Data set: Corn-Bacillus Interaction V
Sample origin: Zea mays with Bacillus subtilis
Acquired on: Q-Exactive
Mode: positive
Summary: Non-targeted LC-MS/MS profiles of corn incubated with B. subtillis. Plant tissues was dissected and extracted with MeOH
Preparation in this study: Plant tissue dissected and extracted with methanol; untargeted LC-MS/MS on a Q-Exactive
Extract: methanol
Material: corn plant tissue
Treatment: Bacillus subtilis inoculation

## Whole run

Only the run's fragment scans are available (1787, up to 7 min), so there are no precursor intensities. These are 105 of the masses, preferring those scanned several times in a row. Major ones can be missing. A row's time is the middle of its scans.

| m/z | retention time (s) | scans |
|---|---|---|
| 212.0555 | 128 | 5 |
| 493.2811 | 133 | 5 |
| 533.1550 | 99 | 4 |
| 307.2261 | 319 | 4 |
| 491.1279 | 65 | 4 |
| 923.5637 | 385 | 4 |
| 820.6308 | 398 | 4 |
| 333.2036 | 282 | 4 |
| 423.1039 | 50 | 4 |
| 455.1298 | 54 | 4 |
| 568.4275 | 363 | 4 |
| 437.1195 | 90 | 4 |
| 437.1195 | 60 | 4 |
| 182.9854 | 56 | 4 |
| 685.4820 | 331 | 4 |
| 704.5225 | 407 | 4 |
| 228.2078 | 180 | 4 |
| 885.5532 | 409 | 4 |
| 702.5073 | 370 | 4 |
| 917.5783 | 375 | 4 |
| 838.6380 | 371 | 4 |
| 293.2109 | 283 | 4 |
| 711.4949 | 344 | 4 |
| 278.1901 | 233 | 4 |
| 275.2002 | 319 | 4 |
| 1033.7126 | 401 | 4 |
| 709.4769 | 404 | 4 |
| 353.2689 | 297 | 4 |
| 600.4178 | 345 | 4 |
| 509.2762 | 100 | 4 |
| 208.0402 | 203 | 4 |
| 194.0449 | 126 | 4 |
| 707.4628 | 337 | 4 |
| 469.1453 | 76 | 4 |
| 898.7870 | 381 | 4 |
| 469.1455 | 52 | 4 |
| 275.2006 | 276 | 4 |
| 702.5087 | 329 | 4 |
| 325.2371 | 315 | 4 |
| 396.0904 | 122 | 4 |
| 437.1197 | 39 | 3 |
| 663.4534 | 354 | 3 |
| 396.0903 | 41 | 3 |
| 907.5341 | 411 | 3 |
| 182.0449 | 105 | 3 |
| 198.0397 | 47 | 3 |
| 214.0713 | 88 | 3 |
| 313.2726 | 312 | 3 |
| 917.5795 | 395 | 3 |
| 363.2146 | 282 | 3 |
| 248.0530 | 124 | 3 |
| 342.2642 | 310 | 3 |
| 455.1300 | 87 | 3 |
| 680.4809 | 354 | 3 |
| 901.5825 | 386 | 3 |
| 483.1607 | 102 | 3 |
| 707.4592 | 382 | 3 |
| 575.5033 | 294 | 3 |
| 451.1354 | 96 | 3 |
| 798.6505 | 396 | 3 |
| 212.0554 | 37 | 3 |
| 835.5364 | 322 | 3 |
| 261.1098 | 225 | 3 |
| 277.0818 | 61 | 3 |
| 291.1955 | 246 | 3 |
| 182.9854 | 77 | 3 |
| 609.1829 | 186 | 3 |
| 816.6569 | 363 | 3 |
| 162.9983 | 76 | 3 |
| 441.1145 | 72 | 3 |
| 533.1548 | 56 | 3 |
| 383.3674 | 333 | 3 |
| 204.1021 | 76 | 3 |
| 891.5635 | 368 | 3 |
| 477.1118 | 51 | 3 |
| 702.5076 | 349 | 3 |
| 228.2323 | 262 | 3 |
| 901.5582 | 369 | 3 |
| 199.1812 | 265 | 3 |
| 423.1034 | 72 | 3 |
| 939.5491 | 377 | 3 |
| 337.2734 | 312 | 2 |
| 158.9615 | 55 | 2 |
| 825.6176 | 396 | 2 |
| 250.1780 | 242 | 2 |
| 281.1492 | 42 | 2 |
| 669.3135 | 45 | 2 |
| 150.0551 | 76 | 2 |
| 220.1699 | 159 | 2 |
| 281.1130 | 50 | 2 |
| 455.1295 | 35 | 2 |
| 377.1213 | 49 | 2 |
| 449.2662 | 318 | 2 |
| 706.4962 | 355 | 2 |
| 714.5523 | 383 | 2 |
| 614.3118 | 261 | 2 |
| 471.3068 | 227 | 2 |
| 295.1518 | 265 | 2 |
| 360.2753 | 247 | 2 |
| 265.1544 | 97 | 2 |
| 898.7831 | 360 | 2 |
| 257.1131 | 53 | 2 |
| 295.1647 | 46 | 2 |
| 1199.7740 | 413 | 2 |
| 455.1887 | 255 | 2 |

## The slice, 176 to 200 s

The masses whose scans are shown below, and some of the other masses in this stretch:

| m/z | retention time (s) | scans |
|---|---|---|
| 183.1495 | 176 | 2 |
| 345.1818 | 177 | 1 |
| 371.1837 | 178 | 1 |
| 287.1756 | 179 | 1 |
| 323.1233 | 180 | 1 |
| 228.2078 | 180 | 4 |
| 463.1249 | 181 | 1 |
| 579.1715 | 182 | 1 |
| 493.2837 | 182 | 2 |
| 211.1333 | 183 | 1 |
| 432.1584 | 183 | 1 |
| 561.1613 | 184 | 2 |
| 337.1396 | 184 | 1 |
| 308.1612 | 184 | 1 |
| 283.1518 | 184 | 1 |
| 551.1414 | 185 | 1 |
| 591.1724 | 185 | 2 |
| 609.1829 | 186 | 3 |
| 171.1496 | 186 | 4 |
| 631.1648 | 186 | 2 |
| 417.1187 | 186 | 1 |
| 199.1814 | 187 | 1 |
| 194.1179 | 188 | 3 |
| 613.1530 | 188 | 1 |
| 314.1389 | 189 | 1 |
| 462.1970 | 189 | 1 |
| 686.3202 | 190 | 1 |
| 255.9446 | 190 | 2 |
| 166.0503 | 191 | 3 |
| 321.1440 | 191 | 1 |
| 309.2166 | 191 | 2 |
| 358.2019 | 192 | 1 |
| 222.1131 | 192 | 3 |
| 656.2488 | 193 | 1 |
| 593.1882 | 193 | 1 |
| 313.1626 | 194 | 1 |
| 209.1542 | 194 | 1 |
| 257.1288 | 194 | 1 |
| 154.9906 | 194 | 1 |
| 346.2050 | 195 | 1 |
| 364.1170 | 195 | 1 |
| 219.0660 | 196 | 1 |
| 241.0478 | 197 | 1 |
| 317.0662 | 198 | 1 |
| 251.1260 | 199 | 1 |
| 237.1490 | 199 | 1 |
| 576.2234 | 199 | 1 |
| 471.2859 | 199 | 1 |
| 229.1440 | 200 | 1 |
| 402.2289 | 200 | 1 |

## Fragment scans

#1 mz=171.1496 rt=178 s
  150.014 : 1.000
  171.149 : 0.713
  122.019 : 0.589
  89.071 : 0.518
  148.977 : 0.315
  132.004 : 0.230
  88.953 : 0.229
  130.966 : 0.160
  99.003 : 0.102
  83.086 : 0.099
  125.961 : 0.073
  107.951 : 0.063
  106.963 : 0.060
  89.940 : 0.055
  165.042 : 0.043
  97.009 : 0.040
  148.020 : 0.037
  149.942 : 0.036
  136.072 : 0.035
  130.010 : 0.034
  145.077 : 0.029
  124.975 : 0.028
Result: Tentative composition C9H19N2O+. This spectrum alone may not be enough to confirm it. Much of the strong signal is not assigned to this ion.

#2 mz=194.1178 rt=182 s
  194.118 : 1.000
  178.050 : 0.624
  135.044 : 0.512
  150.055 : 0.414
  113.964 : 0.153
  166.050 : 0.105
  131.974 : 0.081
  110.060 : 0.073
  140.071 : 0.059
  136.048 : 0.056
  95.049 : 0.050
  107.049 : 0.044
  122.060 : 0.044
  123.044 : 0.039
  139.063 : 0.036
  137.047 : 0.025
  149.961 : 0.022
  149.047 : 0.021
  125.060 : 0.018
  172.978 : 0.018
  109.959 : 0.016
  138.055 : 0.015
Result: Ion C11H16NO2+, likely [M+H]+ of C11H15NO2; structure open. Estimated probability 0.73.
Peaks: 95.049: C6H7O+ (C5H9NO lost); 107.049: C7H7O+ (C4H9NO lost); 110.060: C6H8NO+ (C5H8O lost); 122.060: C7H8NO+ (C4H8O lost); 123.044: C7H7O2+ (C4H9N lost); 135.044: C8H7O2+ (C3H9N lost); 140.071: C7H10NO2+ (C4H6 lost); 150.055: C8H8NO2+ (C3H8 lost); 194.118: precursor

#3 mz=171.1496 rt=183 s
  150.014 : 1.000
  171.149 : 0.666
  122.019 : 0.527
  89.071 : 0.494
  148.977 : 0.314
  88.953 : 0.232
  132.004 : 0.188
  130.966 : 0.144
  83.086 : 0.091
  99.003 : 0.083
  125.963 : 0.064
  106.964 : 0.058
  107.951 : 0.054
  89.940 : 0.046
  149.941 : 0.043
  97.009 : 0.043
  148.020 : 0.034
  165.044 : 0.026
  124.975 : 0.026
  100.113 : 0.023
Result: Tentative composition C9H19N2O+. This spectrum alone may not be enough to confirm it. Much of the strong signal is not assigned to this ion.

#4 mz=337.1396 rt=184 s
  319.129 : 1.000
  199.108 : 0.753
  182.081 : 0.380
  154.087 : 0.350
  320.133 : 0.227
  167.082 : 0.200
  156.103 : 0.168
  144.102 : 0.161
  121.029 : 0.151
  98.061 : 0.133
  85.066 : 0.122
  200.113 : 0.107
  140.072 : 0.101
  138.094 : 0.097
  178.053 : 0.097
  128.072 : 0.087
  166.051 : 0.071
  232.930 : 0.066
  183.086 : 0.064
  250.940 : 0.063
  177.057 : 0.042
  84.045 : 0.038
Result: Precursor loses H2O to 319.129. Candidate ion formulas, none certain: C16H21N2O6+, score 0.83. If right, neutral C16H20N2O6, [M+H]+. If C16H21N2O6+: fragments: 319.129 C16H19N2O5+, 199.108 C9H15N2O3+, 182.081 C9H12NO3+, 167.082 C8H11N2O2+, 156.103 C8H14NO2+, 154.087 C8H12NO2+, 144.102 C7H14NO2+, 121.029 C7H5O2+. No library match.

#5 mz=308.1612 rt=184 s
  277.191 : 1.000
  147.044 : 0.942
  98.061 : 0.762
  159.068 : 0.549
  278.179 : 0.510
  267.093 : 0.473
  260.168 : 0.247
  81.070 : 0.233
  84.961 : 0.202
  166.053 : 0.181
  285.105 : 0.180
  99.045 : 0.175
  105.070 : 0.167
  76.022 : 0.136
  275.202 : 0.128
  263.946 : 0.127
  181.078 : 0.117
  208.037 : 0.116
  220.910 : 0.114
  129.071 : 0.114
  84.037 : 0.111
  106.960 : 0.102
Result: Fragments with one fitting formula: 105.070 C8H9+, 99.045 C5H7O2+, 81.070 C6H9+. No confident formula. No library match.

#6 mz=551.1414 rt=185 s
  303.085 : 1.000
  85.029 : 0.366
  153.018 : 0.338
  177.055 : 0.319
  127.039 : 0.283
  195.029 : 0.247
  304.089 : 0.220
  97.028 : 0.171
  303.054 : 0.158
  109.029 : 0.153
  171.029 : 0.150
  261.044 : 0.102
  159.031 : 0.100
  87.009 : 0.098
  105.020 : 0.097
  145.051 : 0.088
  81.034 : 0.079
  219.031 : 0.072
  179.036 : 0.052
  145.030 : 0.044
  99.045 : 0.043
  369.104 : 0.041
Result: Fragments with one fitting formula: 127.039 C6H7O3+, 109.029 C6H5O2+, 85.029 C4H5O2+, 81.034 C5H5O+. No confident formula. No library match. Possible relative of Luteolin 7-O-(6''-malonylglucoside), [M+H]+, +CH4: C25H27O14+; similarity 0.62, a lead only.

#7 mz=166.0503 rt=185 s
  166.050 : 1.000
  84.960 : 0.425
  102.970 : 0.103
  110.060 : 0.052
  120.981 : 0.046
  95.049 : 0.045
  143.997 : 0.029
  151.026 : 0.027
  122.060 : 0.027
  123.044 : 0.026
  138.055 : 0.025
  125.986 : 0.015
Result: Probably not a sample metabolite as such: calcium adduct ion, CaC2H12N3O3+. Estimated probability 0.59.

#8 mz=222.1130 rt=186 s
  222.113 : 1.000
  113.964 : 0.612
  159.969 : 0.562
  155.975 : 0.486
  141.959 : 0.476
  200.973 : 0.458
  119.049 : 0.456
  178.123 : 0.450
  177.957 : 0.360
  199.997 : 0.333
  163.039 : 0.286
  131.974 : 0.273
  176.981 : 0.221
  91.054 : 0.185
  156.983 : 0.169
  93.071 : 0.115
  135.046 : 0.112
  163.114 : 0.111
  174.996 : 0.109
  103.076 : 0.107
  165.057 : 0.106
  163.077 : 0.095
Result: Ion formula C12H16NO3+; adduct and structure open. This scan alone may not settle the call. Much of the strong signal is not assigned to this ion.

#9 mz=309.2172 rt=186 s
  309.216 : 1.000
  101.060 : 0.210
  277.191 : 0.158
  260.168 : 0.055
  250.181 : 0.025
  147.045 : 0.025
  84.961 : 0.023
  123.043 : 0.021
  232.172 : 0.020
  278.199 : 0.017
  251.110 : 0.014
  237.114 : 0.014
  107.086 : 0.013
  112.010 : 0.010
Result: Tentative composition C17H29N2O3+. This scan alone may not settle the call. Estimated probability 0.71.
Peaks: 101.060: C5H9O2+; 107.086: C8H11+; 123.043: C7H7O2+ (C10H22N2O lost); 147.045: C9H7O2+; 250.181: C15H24NO2+ (C2H5NO lost); 277.191: C16H25N2O2+ (CH4O lost); 309.216: precursor

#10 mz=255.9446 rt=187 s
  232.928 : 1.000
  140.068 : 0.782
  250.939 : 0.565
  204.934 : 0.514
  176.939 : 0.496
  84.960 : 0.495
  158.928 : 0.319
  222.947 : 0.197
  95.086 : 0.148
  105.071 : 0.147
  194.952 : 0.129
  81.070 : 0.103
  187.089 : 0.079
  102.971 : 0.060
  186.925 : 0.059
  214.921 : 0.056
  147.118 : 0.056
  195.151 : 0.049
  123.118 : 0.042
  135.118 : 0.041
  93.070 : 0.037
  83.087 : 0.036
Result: Likely inorganic or metal-containing ion. Estimated probability 0.80.

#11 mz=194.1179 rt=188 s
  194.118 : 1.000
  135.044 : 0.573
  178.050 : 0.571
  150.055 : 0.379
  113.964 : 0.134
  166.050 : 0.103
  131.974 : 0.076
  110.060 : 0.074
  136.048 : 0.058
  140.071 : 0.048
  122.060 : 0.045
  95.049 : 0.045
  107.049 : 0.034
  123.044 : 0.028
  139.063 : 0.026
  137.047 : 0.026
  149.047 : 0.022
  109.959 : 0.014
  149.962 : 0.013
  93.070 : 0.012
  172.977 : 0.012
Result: Ion C11H16NO2+, likely [M+H]+ of C11H15NO2; structure open. Estimated probability 0.73.
Peaks: 95.049: C6H7O+ (C5H9NO lost); 107.049: C7H7O+ (C4H9NO lost); 110.060: C6H8NO+ (C5H8O lost); 122.060: C7H8NO+ (C4H8O lost); 123.044: C7H7O2+ (C4H9N lost); 135.044: C8H7O2+ (C3H9N lost); 140.071: C7H10NO2+ (C4H6 lost); 150.055: C8H8NO2+ (C3H8 lost); 194.118: precursor

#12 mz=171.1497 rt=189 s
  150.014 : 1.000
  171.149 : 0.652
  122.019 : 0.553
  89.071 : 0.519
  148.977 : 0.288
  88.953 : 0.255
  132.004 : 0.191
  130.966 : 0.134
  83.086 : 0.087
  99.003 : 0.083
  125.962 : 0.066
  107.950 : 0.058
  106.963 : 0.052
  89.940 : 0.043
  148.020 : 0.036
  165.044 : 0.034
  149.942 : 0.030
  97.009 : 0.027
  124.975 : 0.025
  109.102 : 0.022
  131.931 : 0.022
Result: Tentative composition C9H19N2O+. This spectrum alone may not be enough to confirm it. Much of the strong signal is not assigned to this ion.

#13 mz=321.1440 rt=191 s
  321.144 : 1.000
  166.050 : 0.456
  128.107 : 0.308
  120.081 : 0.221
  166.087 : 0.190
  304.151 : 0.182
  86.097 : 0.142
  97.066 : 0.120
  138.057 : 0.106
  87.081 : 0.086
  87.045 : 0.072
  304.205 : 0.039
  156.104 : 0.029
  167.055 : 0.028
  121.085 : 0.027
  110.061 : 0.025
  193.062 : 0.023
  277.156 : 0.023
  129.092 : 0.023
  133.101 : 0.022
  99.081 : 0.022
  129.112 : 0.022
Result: Fragments with one fitting formula: 128.107 C7H14NO+, 120.081 C8H10N+, 110.061 C6H8NO+, 87.081 C5H11O+, 87.045 C4H7O2+, 86.097 C5H12N+. Possible markers: 120.081 (phenylalanine immonium), 86.097 (leucine or isoleucine immonium). Candidate ion formulas, none certain: C16H21N2O5+, score 0.39. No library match.

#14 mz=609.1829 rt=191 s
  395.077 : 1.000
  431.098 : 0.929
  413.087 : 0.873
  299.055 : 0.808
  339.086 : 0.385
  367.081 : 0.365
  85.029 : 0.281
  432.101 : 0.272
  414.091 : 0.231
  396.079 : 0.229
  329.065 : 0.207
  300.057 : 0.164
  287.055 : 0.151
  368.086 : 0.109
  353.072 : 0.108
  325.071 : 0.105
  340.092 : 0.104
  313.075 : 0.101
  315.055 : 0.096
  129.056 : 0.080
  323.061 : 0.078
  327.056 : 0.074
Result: Ion C28H33O15+, likely [M+H]+ of C28H32O15; structure open. Estimated probability 0.99.
Peaks: 85.029: C4H5O2+; 287.055: C15H11O6+; 299.055: C16H11O6+; 315.055: C9H15O12+; 323.061: C11H15O11+; 325.071: C18H13O6+; 327.056: C10H15O12+; 329.065: C17H13O7+; 339.086: C19H15O6+; 353.072: C12H17O12+; 367.081: C20H15O7+; 413.087: C21H17O9+ (C7H16O6 lost); 431.098: C21H19O10+ (C7H14O5 lost)

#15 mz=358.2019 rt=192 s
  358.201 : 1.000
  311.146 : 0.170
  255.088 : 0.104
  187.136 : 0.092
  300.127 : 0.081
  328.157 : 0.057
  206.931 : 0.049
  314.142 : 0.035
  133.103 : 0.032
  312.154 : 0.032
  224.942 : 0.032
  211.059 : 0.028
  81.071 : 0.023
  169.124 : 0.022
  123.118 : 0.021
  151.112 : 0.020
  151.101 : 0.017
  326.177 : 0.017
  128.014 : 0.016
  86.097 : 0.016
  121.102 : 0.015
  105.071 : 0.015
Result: Tentative composition C21H28NO4+.

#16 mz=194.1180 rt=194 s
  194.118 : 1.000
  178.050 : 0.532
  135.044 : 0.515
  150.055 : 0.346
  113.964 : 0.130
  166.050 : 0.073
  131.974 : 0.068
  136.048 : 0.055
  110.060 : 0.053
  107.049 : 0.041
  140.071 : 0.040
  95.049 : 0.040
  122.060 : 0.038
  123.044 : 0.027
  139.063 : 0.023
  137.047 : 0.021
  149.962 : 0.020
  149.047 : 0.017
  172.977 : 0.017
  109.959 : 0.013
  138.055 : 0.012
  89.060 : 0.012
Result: Ion C11H16NO2+, likely [M+H]+ of C11H15NO2; structure open. Estimated probability 0.73.
Peaks: 95.049: C6H7O+ (C5H9NO lost); 107.049: C7H7O+ (C4H9NO lost); 110.060: C6H8NO+ (C5H8O lost); 122.060: C7H8NO+ (C4H8O lost); 123.044: C7H7O2+ (C4H9N lost); 135.044: C8H7O2+ (C3H9N lost); 140.071: C7H10NO2+ (C4H6 lost); 150.055: C8H8NO2+ (C3H8 lost); 194.118: precursor

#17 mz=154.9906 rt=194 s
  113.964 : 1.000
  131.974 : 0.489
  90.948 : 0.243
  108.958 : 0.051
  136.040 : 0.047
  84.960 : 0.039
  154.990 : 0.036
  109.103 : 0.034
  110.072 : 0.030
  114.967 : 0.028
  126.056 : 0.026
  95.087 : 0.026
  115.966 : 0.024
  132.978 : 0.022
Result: Likely inorganic or metal-containing ion. Estimated probability 0.80.

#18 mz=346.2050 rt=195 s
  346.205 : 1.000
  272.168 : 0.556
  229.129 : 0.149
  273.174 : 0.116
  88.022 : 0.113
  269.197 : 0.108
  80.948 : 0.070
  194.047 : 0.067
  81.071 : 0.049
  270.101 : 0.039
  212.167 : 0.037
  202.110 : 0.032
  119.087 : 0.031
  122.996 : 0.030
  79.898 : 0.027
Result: Fragments with one fitting formula: 81.071 C6H9+. Candidate ion formulas, none certain: C17H32NO4S+, score 0.19. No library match.

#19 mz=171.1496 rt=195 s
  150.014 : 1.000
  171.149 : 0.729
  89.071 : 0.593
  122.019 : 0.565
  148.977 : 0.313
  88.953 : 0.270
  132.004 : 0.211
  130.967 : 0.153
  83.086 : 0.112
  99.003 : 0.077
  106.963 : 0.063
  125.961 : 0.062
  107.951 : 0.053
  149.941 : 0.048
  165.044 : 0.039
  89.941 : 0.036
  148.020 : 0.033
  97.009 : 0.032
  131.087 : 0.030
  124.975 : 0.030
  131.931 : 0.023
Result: Tentative composition C9H19N2O+. This spectrum alone may not be enough to confirm it. Much of the strong signal is not assigned to this ion.

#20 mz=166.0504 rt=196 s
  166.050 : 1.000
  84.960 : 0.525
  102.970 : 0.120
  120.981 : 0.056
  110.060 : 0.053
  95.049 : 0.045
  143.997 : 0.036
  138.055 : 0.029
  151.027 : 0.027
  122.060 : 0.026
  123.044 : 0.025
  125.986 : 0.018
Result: Probably not a sample metabolite as such: calcium adduct ion, CaC2H12N3O3+. Estimated probability 0.59.

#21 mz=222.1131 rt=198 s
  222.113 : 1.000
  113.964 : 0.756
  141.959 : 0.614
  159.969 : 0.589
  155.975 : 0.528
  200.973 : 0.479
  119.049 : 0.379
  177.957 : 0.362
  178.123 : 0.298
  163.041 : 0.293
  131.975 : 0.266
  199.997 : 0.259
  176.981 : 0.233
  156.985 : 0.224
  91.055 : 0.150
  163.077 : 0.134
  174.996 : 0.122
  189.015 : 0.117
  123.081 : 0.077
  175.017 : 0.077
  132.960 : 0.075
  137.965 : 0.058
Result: Ion formula C12H16NO3+; adduct and structure open. This scan alone may not settle the call. Much of the strong signal is not assigned to this ion.

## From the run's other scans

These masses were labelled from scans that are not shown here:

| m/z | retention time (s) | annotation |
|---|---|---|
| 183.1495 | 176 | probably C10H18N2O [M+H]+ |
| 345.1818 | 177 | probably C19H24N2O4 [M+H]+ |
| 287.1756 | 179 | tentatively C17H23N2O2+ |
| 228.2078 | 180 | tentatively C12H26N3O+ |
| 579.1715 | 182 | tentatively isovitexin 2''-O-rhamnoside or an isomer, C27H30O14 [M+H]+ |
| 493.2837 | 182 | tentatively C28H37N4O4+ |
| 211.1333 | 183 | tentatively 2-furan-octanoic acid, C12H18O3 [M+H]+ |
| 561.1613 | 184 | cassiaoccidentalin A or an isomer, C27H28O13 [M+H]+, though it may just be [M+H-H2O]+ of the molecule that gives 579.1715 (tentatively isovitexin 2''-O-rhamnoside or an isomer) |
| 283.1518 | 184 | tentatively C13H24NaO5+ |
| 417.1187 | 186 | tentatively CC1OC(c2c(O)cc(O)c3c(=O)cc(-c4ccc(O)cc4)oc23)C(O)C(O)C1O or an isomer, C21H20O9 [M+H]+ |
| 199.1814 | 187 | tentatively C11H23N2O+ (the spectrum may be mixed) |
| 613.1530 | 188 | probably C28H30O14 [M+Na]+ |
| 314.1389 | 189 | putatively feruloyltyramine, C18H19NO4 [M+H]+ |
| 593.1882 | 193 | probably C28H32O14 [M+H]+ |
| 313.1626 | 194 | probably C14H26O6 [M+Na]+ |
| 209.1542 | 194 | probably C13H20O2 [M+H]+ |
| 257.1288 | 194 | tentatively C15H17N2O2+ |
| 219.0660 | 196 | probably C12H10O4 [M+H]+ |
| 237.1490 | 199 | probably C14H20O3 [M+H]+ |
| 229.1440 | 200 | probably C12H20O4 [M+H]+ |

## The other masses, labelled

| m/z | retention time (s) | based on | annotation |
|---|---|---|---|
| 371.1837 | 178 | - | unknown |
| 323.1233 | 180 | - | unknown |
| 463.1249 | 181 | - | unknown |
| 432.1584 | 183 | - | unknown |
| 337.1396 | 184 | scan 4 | unknown |
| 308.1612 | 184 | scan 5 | unknown |
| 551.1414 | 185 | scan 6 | unknown |
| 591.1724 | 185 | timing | probably [M+H-H2O]+ of the molecule that gives 609.1829 (C28H32O15) |
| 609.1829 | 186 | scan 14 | probably C28H32O15 [M+H]+ |
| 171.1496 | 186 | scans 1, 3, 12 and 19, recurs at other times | tentatively C9H19N2O+ (the spectrum may be mixed) (perhaps background, or a peak's tail) |
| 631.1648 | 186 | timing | probably [M+Na]+ of the molecule that gives 609.1829 (C28H32O15) |
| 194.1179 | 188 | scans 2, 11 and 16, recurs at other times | probably C11H15NO2 [M+H]+ (perhaps background, or a peak's tail) |
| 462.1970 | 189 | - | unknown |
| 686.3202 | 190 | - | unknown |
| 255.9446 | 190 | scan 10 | probably an inorganic or metal-containing ion |
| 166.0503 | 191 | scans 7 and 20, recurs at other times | probably a calcium adduct ion (perhaps background, or a peak's tail) |
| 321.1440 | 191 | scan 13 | unknown |
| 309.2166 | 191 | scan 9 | tentatively C17H29N2O3+ |
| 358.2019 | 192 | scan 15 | tentatively C21H28NO4+ |
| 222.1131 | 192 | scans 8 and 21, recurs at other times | probably C12H16NO3+ (the spectrum may be mixed) (perhaps background, or a peak's tail) |
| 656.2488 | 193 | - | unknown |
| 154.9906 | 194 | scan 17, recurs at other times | probably an inorganic or metal-containing ion (perhaps background, or a peak's tail) |
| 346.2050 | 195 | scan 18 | unknown |
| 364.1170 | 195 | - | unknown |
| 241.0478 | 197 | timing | probably [M+Na]+ of the molecule that gives 219.0660 (C12H10O4) |
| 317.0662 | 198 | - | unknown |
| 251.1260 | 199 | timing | probably [M+Na]+ of the molecule that gives 229.1440 (C12H20O4) |
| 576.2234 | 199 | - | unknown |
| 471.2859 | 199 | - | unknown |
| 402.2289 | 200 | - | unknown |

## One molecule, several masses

- At 186 s, 3 masses probably come from one molecule, C28H32O15: 609.1829 [M+H]+, 631.1648 [M+Na]+ and 591.1724 [M+H-H2O]+.
- At 196 s, 2 masses probably come from one molecule, C12H10O4: 219.0660 [M+H]+ and 241.0478 [M+Na]+.
- At 200 s, 2 masses probably come from one molecule, C12H20O4: 229.1440 [M+H]+ and 251.1260 [M+Na]+.